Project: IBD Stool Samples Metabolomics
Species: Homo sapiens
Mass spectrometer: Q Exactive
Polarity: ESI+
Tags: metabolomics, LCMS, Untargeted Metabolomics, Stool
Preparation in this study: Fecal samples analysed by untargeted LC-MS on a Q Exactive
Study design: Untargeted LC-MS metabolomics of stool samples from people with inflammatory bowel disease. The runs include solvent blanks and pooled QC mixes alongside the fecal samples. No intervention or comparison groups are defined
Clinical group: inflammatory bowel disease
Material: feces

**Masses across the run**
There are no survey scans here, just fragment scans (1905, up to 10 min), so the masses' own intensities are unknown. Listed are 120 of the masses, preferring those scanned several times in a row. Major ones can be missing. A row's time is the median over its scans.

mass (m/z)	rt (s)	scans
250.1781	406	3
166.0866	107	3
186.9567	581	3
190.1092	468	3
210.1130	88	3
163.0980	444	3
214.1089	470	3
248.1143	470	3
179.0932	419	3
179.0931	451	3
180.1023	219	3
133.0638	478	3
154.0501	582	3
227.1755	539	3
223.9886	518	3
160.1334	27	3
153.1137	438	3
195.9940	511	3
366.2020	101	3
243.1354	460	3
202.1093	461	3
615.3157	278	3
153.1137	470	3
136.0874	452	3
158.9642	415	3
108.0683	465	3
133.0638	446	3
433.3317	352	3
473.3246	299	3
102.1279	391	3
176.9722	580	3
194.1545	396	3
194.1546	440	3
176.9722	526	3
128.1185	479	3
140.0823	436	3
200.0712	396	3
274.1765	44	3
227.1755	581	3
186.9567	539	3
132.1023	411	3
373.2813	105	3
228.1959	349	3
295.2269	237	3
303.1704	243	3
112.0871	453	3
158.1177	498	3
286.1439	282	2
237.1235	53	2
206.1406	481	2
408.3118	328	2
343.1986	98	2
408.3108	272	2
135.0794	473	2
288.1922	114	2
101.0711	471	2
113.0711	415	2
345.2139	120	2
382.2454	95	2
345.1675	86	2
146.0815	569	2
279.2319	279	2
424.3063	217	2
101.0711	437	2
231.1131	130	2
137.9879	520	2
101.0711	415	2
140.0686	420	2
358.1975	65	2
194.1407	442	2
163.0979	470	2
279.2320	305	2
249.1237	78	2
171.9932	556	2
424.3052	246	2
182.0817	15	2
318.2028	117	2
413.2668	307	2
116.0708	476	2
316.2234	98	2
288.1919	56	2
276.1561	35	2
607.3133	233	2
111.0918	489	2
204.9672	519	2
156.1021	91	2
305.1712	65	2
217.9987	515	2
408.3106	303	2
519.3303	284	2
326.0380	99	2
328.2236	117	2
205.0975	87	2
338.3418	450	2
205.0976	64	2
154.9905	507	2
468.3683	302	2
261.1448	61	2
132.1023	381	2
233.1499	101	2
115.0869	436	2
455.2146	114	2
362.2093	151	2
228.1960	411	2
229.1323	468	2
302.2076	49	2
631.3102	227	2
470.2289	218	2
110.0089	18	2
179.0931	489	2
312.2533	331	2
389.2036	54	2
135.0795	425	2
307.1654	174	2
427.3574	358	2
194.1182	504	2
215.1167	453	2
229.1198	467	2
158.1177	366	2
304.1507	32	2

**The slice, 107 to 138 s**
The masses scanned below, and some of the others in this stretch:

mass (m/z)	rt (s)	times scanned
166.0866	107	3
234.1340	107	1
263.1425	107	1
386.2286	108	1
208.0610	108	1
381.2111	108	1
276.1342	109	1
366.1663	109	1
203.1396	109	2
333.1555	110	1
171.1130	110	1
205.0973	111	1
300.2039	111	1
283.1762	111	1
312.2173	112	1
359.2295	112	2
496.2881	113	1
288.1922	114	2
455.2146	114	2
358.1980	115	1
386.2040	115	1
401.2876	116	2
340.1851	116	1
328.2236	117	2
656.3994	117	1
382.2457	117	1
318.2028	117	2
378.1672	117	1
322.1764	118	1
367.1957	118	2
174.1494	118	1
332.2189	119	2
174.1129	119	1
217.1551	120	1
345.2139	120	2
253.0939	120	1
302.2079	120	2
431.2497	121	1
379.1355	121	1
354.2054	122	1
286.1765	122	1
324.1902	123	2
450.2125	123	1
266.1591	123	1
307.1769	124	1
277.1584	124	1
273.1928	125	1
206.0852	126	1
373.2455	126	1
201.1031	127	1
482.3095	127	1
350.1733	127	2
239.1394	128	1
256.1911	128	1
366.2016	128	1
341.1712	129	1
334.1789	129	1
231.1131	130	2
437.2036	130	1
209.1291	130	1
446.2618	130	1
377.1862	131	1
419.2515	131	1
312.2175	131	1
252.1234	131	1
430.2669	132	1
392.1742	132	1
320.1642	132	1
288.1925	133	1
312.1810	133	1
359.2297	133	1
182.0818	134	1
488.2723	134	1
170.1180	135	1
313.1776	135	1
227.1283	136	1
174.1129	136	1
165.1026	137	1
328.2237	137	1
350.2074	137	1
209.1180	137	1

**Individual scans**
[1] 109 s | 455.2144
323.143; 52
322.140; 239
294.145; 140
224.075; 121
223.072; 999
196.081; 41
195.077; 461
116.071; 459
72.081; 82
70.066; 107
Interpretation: Tentative composition C20H31N4O8+. The call may need more than this one scan. Estimated probability 0.69.
Peaks:
322.140 C15H20N3O5+
294.145 C14H20N3O4+
223.072 C10H11N2O4+
195.077 C9H11N2O3+
116.071 C5H10NO2+
72.081 C4H10N+
70.066 C4H8N+

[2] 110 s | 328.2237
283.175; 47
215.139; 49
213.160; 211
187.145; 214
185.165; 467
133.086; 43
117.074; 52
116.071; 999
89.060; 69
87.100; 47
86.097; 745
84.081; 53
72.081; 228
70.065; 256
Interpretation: Ion C16H30N3O4+, likely [M+H]+ of C16H29N3O4; structure open. Estimated probability 0.97.
Structure candidates for C16H29N3O4 [M+H]+, most likely first:
Ile-Val-Pro, CCC(C)C(N)C(=O)NC(C(=O)N1CCCC1C(=O)O)C(C)C (10%)
Val-Ile-Pro, CCC(C)C(NC(=O)C(N)C(C)C)C(=O)N1CCCC1C(=O)O (8%)
Leu-Val-Pro, CC(C)CC(N)C(=O)NC(C(=O)N1CCCC1C(=O)O)C(C)C (6%)
Val-Leu-Pro, CC(C)CC(NC(=O)C(N)C(C)C)C(=O)N1CCCC1C(=O)O (4%)
something else (72%)
Peaks:
215.139 C10H19N2O3+
213.160 C11H21N2O2+
187.145 C9H19N2O2+
185.165 C10H21N2O+
116.071 C5H10NO2+
86.097 C5H12N+
84.081 C5H10N+
72.081 C4H10N+
70.065 C4H8N+

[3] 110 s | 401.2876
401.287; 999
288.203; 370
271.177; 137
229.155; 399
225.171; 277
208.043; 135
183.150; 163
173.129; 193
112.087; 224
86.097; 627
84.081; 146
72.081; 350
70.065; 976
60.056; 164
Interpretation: [M+H]+ of C18H36N6O4; a weak lead is Arg-Ile-Ile, CCC(C)C(NC(=O)C(NC(=O)C(N)CCCN=C(N)N)C(C)CC)C(=O)O or something close to it. Estimated probability 0.52.
Structure candidates for C18H36N6O4 [M+H]+, most likely first:
Arg-Ile-Ile, CCC(C)C(NC(=O)C(NC(=O)C(N)CCCN=C(N)N)C(C)CC)C(=O)O (11%)
Arg-Leu-Ile, CCC(C)C(NC(=O)C(CC(C)C)NC(=O)C(N)CCCN=C(N)N)C(=O)O (5%)
Arg-Leu-Leu, CC(C)CC(NC(=O)C(CC(C)C)NC(=O)C(N)CCCN=C(N)N)C(=O)O (4%)
Arg-Ile-Leu, CCC(C)C(NC(=O)C(N)CCCN=C(N)N)C(=O)NC(CC(C)C)C(=O)O (4%)
something else (76%)
Peaks:
401.287 precursor
288.203 C12H26N5O3+
271.177 C12H23N4O3+
229.155 C11H21N2O3+
225.171 C11H21N4O+
183.150 C10H19N2O+
173.129 C8H17N2O2+
112.087 C5H10N3+
86.097 C5H12N+
84.081 C5H10N+
72.081 C4H10N+
70.065 C4H8N+

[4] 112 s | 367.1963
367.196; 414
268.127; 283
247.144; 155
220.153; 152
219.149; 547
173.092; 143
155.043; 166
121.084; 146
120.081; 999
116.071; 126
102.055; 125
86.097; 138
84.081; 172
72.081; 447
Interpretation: Ion C15H28N4NaO5+, likely [M+Na]+ of C15H28N4O5; structure open. Estimated probability 0.75.
Peaks:
367.196 precursor
268.127 C10H19N3NaO4+
247.144 C14H19N2O2+
219.149 C13H19N2O+
173.092 C7H13N2O3+
155.043 C4H8N2NaO3+
120.081 C8H10N+
116.071 C5H10NO2+
102.055 C4H8NO2+
86.097 C5H12N+
84.081 C5H10N+
72.081 C4H10N+

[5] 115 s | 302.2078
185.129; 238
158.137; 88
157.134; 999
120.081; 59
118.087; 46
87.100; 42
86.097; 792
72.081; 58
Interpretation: [M+H]+ of C14H27N3O4; a weak lead is Ala-Ile-Val, CCC(C)C(NC(=O)C(C)N)C(=O)NC(C(=O)O)C(C)C or something close to it. Estimated probability 0.58.
Peaks:
185.129 C9H17N2O2+
157.134 C8H17N2O+
120.081 C8H10N+
118.087 C5H12NO2+
86.097 C5H12N+
72.081 C4H10N+

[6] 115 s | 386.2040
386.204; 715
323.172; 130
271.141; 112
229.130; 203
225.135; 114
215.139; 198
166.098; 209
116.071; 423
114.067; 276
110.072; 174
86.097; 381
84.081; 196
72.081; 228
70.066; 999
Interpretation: Tentative composition C16H28N5O6+. Estimated probability 0.70.
Peaks:
386.204 precursor
323.172 C15H23N4O4+
271.141 C11H19N4O4+
229.130 C9H17N4O3+
215.139 C10H19N2O3+
166.098 C8H12N3O+
116.071 C5H10NO2+
114.067 C4H8N3O+
110.072 C5H8N3+
86.097 C5H12N+
84.081 C5H10N+
72.081 C4H10N+
70.066 C4H8N+

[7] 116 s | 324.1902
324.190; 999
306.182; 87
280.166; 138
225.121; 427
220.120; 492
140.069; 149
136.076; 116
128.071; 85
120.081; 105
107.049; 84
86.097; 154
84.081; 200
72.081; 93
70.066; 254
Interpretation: Appears at about the same time as scan 5, and the two masses fit one molecule, C14H27N3O4, as [M+H]+ there and [M+Na]+ here. So this ion is probably C14H27N3NaO4+.
Peaks:
324.190 precursor
225.121 C9H18N2NaO3+
140.069 C5H11NNaO2+
136.076 C8H10NO+
128.071 C6H10NO2+
120.081 C8H10N+
107.049 C7H7O+
86.097 C5H12N+
84.081 C5H10N+
72.081 C4H10N+
70.066 C4H8N+

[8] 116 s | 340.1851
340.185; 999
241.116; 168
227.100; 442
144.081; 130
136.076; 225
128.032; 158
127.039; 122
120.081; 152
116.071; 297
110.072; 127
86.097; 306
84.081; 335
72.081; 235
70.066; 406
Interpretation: Tentative composition C14H27N3NaO5+. Estimated probability 0.75.
Peaks:
340.185 precursor
241.116 C9H18N2NaO4+
227.100 C8H16N2NaO4+
144.081 C10H10N+
136.076 C8H10NO+
128.032 C3H7NNaO3+
127.039 C6H7O3+
120.081 C8H10N+
116.071 C5H10NO2+
110.072 C5H8N3+
86.097 C5H12N+
84.081 C5H10N+
72.081 C4H10N+
70.066 C4H8N+

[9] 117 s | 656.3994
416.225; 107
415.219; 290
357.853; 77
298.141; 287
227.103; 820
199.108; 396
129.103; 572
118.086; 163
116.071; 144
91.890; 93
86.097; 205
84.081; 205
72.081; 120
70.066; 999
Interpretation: Ion C30H54N7O9+, likely [M+H]+ of C30H53N7O9; structure open. Estimated probability 0.75.
Structure candidates for C30H53N7O9 [M+H]+, most likely first:
CCC(C)C(NC(=O)C(C)N)C(=O)N1CCCC1C(=O)NC(CCC(=O)O)C(=O)NC(CCCCN)C(=O)NC(C(=O)O)C(C)C (in silico) (10%)
something else (90%)
Peaks:
415.219 C18H31N4O7+
227.103 C10H15N2O4+
199.108 C9H15N2O3+
129.103 C6H13N2O+
118.086 C5H12NO2+
116.071 C5H10NO2+
86.097 C5H12N+
84.081 C5H10N+
72.081 C4H10N+
70.066 C4H8N+

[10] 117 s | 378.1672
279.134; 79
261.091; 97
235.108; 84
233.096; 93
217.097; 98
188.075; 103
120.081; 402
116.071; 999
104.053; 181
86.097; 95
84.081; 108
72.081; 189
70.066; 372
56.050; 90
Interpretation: [M+H]+ of C18H23N3O6; probably Phe-Asp-Pro, NC(Cc1ccccc1)C(=O)NC(CC(=O)O)C(=O)N1CCCC1C(=O)O or a near isomer. Estimated probability 0.74.
Peaks:
279.134 C14H19N2O4+
235.108 C12H15N2O3+
233.096 C17H13O+
217.097 C12H13N2O2+
120.081 C8H10N+
116.071 C5H10NO2+
86.097 C5H12N+
84.081 C5H10N+
72.081 C4H10N+
70.066 C4H8N+
56.050 C3H6N+

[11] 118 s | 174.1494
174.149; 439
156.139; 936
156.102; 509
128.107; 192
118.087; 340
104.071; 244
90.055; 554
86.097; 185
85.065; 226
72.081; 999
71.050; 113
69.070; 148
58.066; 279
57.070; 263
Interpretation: Ion C9H20NO2+, likely [M+H]+ of C9H19NO2; structure open. Estimated probability 0.81.
Structure candidates for C9H19NO2 [M+H]+, most likely first:
9-aminononanoic acid, NCCCCCCCCC(=O)O (11%)
something else (89%)
Peaks:
174.149 precursor
156.139 C9H18NO+
128.107 C7H14NO+
118.087 C5H12NO2+
104.071 C4H10NO2+
90.055 C3H8NO2+
86.097 C5H12N+
85.065 C5H9O+
72.081 C4H10N+
71.050 C4H7O+
69.070 C5H9+
58.066 C3H8N+
57.070 C4H9+

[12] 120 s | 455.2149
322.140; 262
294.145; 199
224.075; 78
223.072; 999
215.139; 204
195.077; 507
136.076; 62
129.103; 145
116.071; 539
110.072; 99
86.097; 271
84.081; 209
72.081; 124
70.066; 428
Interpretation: Fragments with one fitting formula: 136.076 C8H10NO+, 129.103 C6H13N2O+, 116.071 C5H10NO2+, 110.072 C5H8N3+, 86.097 C5H12N+, 84.081 C5H10N+, 72.081 C4H10N+, 70.066 C4H8N+. Possible markers: 86.097 (leucine or isoleucine immonium), 84.081 (lysine or pipecolate immonium), 70.066 (proline immonium). Ranked ion formulas (unconfirmed): C20H31N4O8+ 0.09.

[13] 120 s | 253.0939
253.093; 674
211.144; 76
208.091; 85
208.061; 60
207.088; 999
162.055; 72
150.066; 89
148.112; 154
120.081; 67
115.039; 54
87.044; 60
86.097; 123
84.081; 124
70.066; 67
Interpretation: Precursor loses CH2O2 to 207.088. Fragments with one fitting formula: 120.081 C8H10N+, 115.039 C5H7O3+, 87.044 C4H7O2+, 86.097 C5H12N+, 84.081 C5H10N+, 70.066 C4H8N+. Ranked ion formulas (unconfirmed): C10H13N4O4+ 0.42.

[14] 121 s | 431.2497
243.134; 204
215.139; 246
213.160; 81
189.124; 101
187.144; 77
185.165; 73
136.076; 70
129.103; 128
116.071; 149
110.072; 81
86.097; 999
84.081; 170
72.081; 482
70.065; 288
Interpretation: [M+H]+ of C19H34N4O7; a weak lead is CCC(C)C(N)C(=O)NC(C)C(=O)NC(C(=O)NC(CCC(=O)O)C(=O)O)C(C)C or something close to it. Estimated probability 0.51.
Peaks:
243.134 C11H19N2O4+
215.139 C10H19N2O3+
213.160 C11H21N2O2+
189.124 C8H17N2O3+
187.144 C9H19N2O2+
185.165 C10H21N2O+
136.076 C8H10NO+
129.103 C6H13N2O+
116.071 C5H10NO2+
110.072 C5H8N3+
86.097 C5H12N+
84.081 C5H10N+
72.081 C4H10N+
70.065 C4H8N+

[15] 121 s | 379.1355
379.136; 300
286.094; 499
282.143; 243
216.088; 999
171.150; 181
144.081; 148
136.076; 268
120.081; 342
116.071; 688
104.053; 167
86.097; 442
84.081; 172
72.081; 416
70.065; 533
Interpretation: Ranked ion formulas (unconfirmed): C15H27N2O5S2+ 0.62. Top candidate: [M+H]+ of C15H26N2O5S2. If C15H27N2O5S2+: peaks explained: 286.094 C13H20NO2S2+, 216.088 C10H18NS2+, 171.150 C9H19N2O+, 144.081 C10H10N+, 136.076 C8H10NO+, 120.081 C8H10N+, 116.071 C5H10NO2+, 104.053 C4H10NS+, 86.097 C5H12N+, 84.081 C5H10N+, 72.081 C4H10N+, 70.065 C4H8N+.

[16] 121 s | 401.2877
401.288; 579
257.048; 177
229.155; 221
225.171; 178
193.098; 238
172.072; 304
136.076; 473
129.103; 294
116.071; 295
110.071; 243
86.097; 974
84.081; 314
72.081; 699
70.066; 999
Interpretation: [M+H]+ of C18H36N6O4; a weak lead is Ile-Arg-Leu, CCC(C)C(N)C(=O)NC(CCCN=C(N)N)C(=O)NC(CC(C)C)C(=O)O or something close to it. Estimated probability 0.51. Likely class: Polypeptides.
Peaks:
401.288 precursor
229.155 C11H21N2O3+
225.171 C11H21N4O+
193.098 C10H13N2O2+
172.072 C6H10N3O3+
136.076 C8H10NO+
129.103 C6H13N2O+
116.071 C5H10NO2+
110.071 C5H8N3+
86.097 C5H12N+
84.081 C5H10N+
72.081 C4H10N+
70.066 C4H8N+

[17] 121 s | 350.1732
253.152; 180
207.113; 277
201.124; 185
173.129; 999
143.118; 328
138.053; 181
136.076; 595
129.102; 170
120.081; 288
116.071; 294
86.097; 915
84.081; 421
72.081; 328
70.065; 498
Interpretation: Ion C14H28N3O5S+, likely [M+H]+ of C14H27N3O5S; structure open. Estimated probability 0.96.
Structure candidates for C14H27N3O5S [M+H]+, most likely first:
Ser-Leu-Met, CSCCC(NC(=O)C(CC(C)C)NC(=O)C(N)CO)C(=O)O (10%)
something else (90%)
Peaks:
207.113 C11H15N2O2+
201.124 C9H17N2O3+
173.129 C8H17N2O2+
143.118 C7H15N2O+
136.076 C8H10NO+
129.102 C6H13N2O+
120.081 C8H10N+
116.071 C5H10NO2+
86.097 C5H12N+
84.081 C5H10N+
72.081 C4H10N+
70.065 C4H8N+

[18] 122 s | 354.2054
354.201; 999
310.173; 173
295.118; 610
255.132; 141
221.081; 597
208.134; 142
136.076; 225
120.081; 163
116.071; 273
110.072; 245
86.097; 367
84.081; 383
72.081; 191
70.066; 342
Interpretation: Fragments with one fitting formula: 136.076 C8H10NO+, 120.081 C8H10N+, 116.071 C5H10NO2+, 110.072 C5H8N3+, 86.097 C5H12N+, 84.081 C5H10N+, 72.081 C4H10N+, 70.066 C4H8N+. Possible markers: 136.076 (tyrosine immonium), 120.081 (phenylalanine immonium), 110.072 (histidine immonium).

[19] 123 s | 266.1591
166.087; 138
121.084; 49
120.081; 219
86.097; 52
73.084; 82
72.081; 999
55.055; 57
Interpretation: Likely Feruloylputrescine, COc1cc(C=CC(=O)NCCCCN)ccc1O (C14H20N2O3, [M+H]+). The selected precursor is its M+1 isotope peak. Estimated probability 0.79.

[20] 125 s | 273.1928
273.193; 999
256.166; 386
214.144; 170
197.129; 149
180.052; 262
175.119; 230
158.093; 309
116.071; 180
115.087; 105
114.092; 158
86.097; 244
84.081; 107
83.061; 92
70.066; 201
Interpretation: [M+H]+ of C12H24N4O3; a weak lead is Arg-C6:0, CCCCCC(=O)NC(CCCNC(=N)N)C(=O)O or something close to it. This structure is predicted, not taken from a compound database. Estimated probability 0.61. Likely class: Carboxylic acids and derivatives.
Peaks:
273.193 precursor
256.166 C12H22N3O3+
214.144 C11H20NO3+
197.129 C10H17N2O2+
175.119 C6H15N4O2+
158.093 C6H12N3O2+
116.071 C5H10NO2+
115.087 C5H11N2O+
114.092 C6H12NO+
86.097 C5H12N+
84.081 C5H10N+
83.061 C4H7N2+
70.066 C4H8N+

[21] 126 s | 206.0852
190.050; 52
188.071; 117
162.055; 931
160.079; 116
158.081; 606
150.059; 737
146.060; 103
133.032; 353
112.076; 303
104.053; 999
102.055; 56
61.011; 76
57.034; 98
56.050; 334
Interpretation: Likely N-propanoyl-methionine, CCC(=O)NC(CCSC)C(=O)O (C8H15NO3S, [M+H]+). Estimated probability 0.74.
Structure candidates for C8H15NO3S [M+H]+, most likely first:
N-propanoyl-methionine, CCC(=O)NC(CCSC)C(=O)O (74%)
something else (26%)
Peaks:
160.079 C7H14NOS+
158.081 C7H12NO3+
150.059 C5H12NO2S+ from *NC(CCSC)C(=O)O
133.032 C5H9O2S+ from *C(CCSC)C(=O)O
112.076 C6H10NO+
104.053 C4H10NS+
102.055 C4H8NO2+
61.011 C2H5S+
57.034 C3H5O+
56.050 C3H6N+

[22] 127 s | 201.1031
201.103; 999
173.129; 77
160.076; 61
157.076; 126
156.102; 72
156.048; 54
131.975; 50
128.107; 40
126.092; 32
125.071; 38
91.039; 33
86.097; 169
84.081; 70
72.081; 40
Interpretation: Fragments with one fitting formula: 157.076 C10H9N2+.

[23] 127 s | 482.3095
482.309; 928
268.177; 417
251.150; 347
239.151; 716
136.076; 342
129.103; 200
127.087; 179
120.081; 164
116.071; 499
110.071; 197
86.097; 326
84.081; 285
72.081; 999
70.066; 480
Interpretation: Tentative composition C22H40N7O5+. Estimated probability 0.54.
Peaks:
482.309 precursor
268.177 C12H22N5O2+
251.150 C12H19N4O2+
239.151 C11H19N4O2+
136.076 C8H10NO+
129.103 C6H13N2O+
127.087 C6H11N2O+
120.081 C8H10N+
116.071 C5H10NO2+
110.071 C5H8N3+
86.097 C5H12N+
84.081 C5H10N+
72.081 C4H10N+
70.066 C4H8N+

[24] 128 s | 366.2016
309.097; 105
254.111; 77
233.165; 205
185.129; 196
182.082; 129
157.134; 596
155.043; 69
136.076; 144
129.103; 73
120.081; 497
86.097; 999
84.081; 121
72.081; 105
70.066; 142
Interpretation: Ion C18H28N3O5+, likely [M+H]+ of C18H27N3O5; structure open. Estimated probability 0.96.
Structure candidates for C18H27N3O5 [M+H]+, most likely first:
Ile-Ala-Tyr, CCC(C)C(N)C(=O)NC(C)C(=O)NC(Cc1ccc(O)cc1)C(=O)O (17%)
Ala-Ile-Tyr, CCC(C)C(NC(=O)C(C)N)C(=O)NC(Cc1ccc(O)cc1)C(=O)O (10%)
Leu-Ala-Tyr, CC(C)CC(N)C(=O)NC(C)C(=O)NC(Cc1ccc(O)cc1)C(=O)O (6%)
something else (67%)
Peaks:
233.165 C14H21N2O+
185.129 C9H17N2O2+
182.082 C9H12NO3+
157.134 C8H17N2O+
136.076 C8H10NO+
129.103 C6H13N2O+
120.081 C8H10N+
86.097 C5H12N+
84.081 C5H10N+
72.081 C4H10N+
70.066 C4H8N+

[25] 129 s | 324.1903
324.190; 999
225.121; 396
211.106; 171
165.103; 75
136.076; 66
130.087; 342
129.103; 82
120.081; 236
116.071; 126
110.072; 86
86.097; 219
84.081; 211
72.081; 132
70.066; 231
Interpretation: This mass peaks at the same time as that of scan 5, and the two masses fit one molecule, C14H27N3O4, as [M+H]+ there and [M+Na]+ here. So this ion is probably C14H27N3NaO4+.
Peaks:
324.190 precursor
225.121 C9H18N2NaO3+
211.106 C8H16N2NaO3+
165.103 C9H13N2O+
136.076 C8H10NO+
130.087 C6H12NO2+
129.103 C6H13N2O+
120.081 C8H10N+
116.071 C5H10NO2+
110.072 C5H8N3+
86.097 C5H12N+
84.081 C5H10N+
72.081 C4H10N+
70.066 C4H8N+

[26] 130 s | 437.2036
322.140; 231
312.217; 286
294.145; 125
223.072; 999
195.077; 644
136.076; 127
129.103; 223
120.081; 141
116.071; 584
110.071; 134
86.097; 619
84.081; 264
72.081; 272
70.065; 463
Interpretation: Tentative composition C20H29N4O7+. The call may need more than this one scan. Estimated probability 0.76.
Structure candidates for C20H28N4O7 [M+H]+, most likely first:
CC(NC(=O)C(N)Cc1ccc(O)cc1)C(=O)N1CCCC1C(=O)NC(CO)C(=O)O (in silico) (7%)
CC(N)C(=O)NC(Cc1ccc(O)cc1)C(=O)N1CCCC1C(=O)NC(CO)C(=O)O (in silico) (5%)
something else (88%)
Peaks:
322.140 C15H20N3O5+
294.145 C14H20N3O4+
223.072 C10H11N2O4+
195.077 C9H11N2O3+
136.076 C8H10NO+
129.103 C6H13N2O+
120.081 C8H10N+
116.071 C5H10NO2+
110.071 C5H8N3+
86.097 C5H12N+
84.081 C5H10N+
72.081 C4H10N+
70.065 C4H8N+

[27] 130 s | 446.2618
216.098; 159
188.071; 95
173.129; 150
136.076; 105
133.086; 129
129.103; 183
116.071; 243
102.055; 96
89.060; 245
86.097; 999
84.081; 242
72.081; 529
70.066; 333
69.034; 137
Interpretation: Tentative composition C19H36N5O7+. A better scan would help confirm this. Estimated probability 0.80.
Peaks:
216.098 C8H14N3O4+
188.071 C11H10NO2+
173.129 C8H17N2O2+
136.076 C8H10NO+
133.086 C6H13O3+
129.103 C6H13N2O+
116.071 C5H10NO2+
102.055 C4H8NO2+
89.060 C4H9O2+
86.097 C5H12N+
84.081 C5H10N+
72.081 C4H10N+
70.066 C4H8N+
69.034 C4H5O+

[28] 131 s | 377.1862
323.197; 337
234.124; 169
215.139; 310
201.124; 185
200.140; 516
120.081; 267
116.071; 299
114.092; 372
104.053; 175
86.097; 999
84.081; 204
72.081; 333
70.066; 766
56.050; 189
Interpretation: [M+H]+ of C15H28N4O5S; a weak lead is Ile-Asn-Met, CCC(C)C(N)C(=O)NC(CC(N)=O)C(=O)NC(CCSC)C(=O)O or something close to it. A better scan would help confirm this. Estimated probability 0.51.
Peaks:
234.124 C12H16N3O2+
215.139 C10H19N2O3+
201.124 C9H17N2O3+
200.140 C9H18N3O2+
120.081 C8H10N+
116.071 C5H10NO2+
114.092 C6H12NO+
104.053 C4H10NS+
86.097 C5H12N+
84.081 C5H10N+
72.081 C4H10N+
70.066 C4H8N+
56.050 C3H6N+

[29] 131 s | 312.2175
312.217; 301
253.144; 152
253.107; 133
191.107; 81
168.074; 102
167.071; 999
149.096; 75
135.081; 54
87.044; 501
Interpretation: Ion C17H30NO4+, likely [M]+ of C17H30NO4; structure open. Estimated probability 0.71.
Peaks:
312.217 precursor
253.144 C14H21O4+
167.071 C9H11O3+
149.096 C10H13O+
135.081 C9H11O+
87.044 C4H7O2+

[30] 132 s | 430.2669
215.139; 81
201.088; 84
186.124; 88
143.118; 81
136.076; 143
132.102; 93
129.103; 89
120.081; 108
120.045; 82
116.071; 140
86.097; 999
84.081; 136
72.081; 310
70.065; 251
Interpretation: Ion C19H36N5O6+, likely [M+H]+ of C19H35N5O6; structure open. A better scan would help confirm this. Estimated probability 0.90.
Peaks:
215.139 C10H19N2O3+
201.088 C8H13N2O4+
186.124 C8H16N3O2+
143.118 C7H15N2O+
136.076 C8H10NO+
132.102 C6H14NO2+
129.103 C6H13N2O+
120.081 C8H10N+
120.045 C7H6NO+
116.071 C5H10NO2+
86.097 C5H12N+
84.081 C5H10N+
72.081 C4H10N+
70.065 C4H8N+

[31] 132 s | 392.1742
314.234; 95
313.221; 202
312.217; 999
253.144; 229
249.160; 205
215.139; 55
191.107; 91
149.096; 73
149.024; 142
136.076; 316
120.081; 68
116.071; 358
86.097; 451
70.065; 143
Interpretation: Precursor loses SO3 to 312.217. Fragments with one fitting formula: 149.096 C10H13O+, 136.076 C8H10NO+, 120.081 C8H10N+, 116.071 C5H10NO2+, 86.097 C5H12N+, 70.065 C4H8N+. Possible markers: 136.076 (tyrosine immonium), 86.097 (leucine or isoleucine immonium). Ranked ion formulas (unconfirmed): C17H30NO7S+ 0.27.

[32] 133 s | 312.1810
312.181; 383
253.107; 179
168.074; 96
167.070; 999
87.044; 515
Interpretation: Ion C16H26NO5+, likely [M]+ of C16H26NO5; structure open. Estimated probability 0.75.
Peaks:
312.181 precursor
253.107 C13H17O5+
167.070 C9H11O3+
87.044 C4H7O2+

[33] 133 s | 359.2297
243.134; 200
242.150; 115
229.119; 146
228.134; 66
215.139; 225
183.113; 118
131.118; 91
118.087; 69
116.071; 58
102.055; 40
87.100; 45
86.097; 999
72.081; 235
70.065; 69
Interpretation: [M+H]+ of C16H30N4O5; a weak lead is Ile-Gln-Val, CCC(C)C(N)C(=O)NC(CCC(N)=O)C(=O)NC(C(=O)O)C(C)C or something close to it. Estimated probability 0.52.
Structure candidates for C16H30N4O5 [M+H]+, most likely first:
Ile-Gln-Val, CCC(C)C(N)C(=O)NC(CCC(N)=O)C(=O)NC(C(=O)O)C(C)C (38%)
Leu-Gln-Val, CC(C)CC(N)C(=O)NC(CCC(N)=O)C(=O)NC(C(=O)O)C(C)C (11%)
something else (51%)
Peaks:
243.134 C11H19N2O4+
242.150 C11H20N3O3+
229.119 C10H17N2O4+
228.134 C10H18N3O3+
215.139 C10H19N2O3+
183.113 C9H15N2O2+
131.118 C6H15N2O+
118.087 C5H12NO2+
116.071 C5H10NO2+
102.055 C4H8NO2+
86.097 C5H12N+
72.081 C4H10N+
70.065 C4H8N+

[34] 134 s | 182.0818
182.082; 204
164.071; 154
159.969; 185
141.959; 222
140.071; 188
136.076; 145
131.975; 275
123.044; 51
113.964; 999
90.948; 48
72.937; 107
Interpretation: Tentative composition C9H12NO3+. Much of the strong signal is not assigned to this ion.

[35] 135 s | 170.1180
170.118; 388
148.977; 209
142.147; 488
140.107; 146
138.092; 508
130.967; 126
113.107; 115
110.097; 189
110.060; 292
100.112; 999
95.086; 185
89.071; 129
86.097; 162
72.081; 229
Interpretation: Ion C9H16NO2+, likely [M+H]+ of C9H15NO2; structure open. Estimated probability 0.80.
Peaks:
170.118 precursor
140.107 C8H14NO+
138.092 C8H12NO+
110.097 C7H12N+
110.060 C6H8NO+
100.112 C6H14N+
95.086 C7H11+
86.097 C5H12N+
72.081 C4H10N+

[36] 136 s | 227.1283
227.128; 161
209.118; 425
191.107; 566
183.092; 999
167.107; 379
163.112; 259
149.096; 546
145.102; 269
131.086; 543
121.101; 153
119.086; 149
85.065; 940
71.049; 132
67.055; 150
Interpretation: Precursor loses H2O to 209.118, 2 H2O to 191.107, C2H4O2 to 167.107, CH2O2 + H2O to 163.112. Fragments with one fitting formula: 163.112 C11H15O+, 149.096 C10H13O+, 121.101 C9H13+, 119.086 C9H11+, 85.065 C5H9O+, 71.049 C4H7O+, 67.055 C5H7+.

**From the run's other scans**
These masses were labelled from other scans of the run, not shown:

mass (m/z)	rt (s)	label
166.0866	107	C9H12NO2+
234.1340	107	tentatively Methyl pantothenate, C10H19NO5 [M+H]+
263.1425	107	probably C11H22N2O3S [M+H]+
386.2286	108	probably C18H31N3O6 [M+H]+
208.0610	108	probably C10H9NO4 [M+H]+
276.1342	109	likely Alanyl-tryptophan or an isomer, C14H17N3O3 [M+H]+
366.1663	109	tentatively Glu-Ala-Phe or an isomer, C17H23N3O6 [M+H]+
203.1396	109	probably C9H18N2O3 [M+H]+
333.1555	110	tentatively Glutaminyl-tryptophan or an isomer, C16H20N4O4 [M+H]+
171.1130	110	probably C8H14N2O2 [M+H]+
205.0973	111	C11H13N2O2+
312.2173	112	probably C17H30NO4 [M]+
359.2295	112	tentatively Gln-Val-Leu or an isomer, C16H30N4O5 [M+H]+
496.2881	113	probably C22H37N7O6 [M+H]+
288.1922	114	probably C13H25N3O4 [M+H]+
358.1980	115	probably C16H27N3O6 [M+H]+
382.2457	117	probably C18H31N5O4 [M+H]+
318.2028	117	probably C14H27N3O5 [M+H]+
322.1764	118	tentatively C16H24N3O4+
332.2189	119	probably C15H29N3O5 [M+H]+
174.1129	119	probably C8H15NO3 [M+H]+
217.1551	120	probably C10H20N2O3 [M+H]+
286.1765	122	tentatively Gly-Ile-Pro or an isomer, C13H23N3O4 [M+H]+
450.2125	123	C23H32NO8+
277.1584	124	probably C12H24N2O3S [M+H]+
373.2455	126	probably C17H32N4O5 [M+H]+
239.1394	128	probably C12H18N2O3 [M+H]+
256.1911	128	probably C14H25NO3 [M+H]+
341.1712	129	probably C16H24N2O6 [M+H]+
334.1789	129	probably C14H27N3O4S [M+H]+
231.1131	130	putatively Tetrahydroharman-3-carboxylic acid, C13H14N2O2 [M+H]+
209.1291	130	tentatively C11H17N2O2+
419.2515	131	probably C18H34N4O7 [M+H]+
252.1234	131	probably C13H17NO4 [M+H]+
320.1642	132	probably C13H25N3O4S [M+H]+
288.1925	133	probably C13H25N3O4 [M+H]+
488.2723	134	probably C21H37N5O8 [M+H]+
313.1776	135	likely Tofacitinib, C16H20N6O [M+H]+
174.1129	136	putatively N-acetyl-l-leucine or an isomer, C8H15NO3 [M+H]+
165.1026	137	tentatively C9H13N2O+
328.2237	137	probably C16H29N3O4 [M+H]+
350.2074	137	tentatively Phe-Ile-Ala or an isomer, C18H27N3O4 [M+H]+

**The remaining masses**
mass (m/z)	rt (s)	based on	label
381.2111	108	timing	probably [M+Na]+ of the molecule that gives 359.2295 (tentatively Gln-Val-Leu or an isomer)
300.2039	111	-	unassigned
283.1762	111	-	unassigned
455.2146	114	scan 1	tentatively C20H31N4O8+
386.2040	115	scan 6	tentatively C16H28N5O6+
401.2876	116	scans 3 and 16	tentatively Arg-Ile-Ile or an isomer, C18H36N6O4 [M+H]+
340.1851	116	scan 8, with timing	probably [M+Na]+ of the molecule that gives 318.2028 (C14H27N3O5)
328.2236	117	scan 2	probably C16H29N3O4 [M+H]+
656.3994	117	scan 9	probably C30H53N7O9 [M+H]+
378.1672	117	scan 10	likely Phe-Asp-Pro or an isomer, C18H23N3O6 [M+H]+
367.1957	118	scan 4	probably C15H28N4O5 [M+Na]+
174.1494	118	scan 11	probably C9H19NO2 [M+H]+
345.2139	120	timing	probably [M+H]+ of the molecule that gives 367.1957 (C15H28N4O5)
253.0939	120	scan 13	unassigned
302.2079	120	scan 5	tentatively Ala-Ile-Val or an isomer, C14H27N3O4 [M+H]+
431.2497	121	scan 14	tentatively CCC(C)C(N)C(=O)NC(C)C(=O)NC(C(=O)NC(CCC(=O)O)C(=O)O)C(C)C or an isomer, C19H34N4O7 [M+H]+
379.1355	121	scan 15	unassigned
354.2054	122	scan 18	unassigned
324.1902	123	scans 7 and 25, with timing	probably [M+Na]+ of the molecule that gives 302.2079 (tentatively Ala-Ile-Val or an isomer)
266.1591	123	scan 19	perhaps an isotope peak of C14H21N2O3+
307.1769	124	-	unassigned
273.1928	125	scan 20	tentatively Arg-C6:0 or an isomer, C12H24N4O3 [M+H]+
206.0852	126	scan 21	likely N-propanoyl-methionine, C8H15NO3S [M+H]+
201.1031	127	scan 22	unassigned
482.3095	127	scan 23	tentatively C22H40N7O5+
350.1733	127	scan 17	probably C14H27N3O5S [M+H]+
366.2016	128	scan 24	probably C18H27N3O5 [M+H]+
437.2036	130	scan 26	tentatively C20H29N4O7+
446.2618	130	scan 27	tentatively C19H36N5O7+
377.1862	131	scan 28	tentatively Ile-Asn-Met or an isomer, C15H28N4O5S [M+H]+
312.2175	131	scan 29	probably C17H30NO4 [M]+
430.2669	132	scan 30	probably C19H35N5O6 [M+H]+
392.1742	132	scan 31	unassigned
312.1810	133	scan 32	probably C16H26NO5 [M]+
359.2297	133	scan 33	tentatively Ile-Gln-Val or an isomer, C16H30N4O5 [M+H]+
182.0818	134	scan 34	tentatively C9H12NO3+ (the spectrum may be mixed)
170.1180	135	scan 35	probably C9H15NO2 [M+H]+
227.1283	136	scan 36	unassigned
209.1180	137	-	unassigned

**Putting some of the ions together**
- At 112 s, 2 masses probably come from one molecule, tentatively Gln-Val-Leu or an isomer (C16H30N4O5): 359.2295 [M+H]+ and 381.2111 [M+Na]+.
- At 117 s, 2 masses probably come from one molecule, C14H27N3O5: 318.2028 [M+H]+ and 340.1851 [M+Na]+.
- At 118 s, 2 masses probably come from one molecule, C15H28N4O5: 367.1957 [M+Na]+ and 345.2139 [M+H]+.
- At 120 s, 2 masses probably come from one molecule, tentatively Ala-Ile-Val or an isomer (C14H27N3O4): 302.2079 [M+H]+ and 324.1902 [M+Na]+.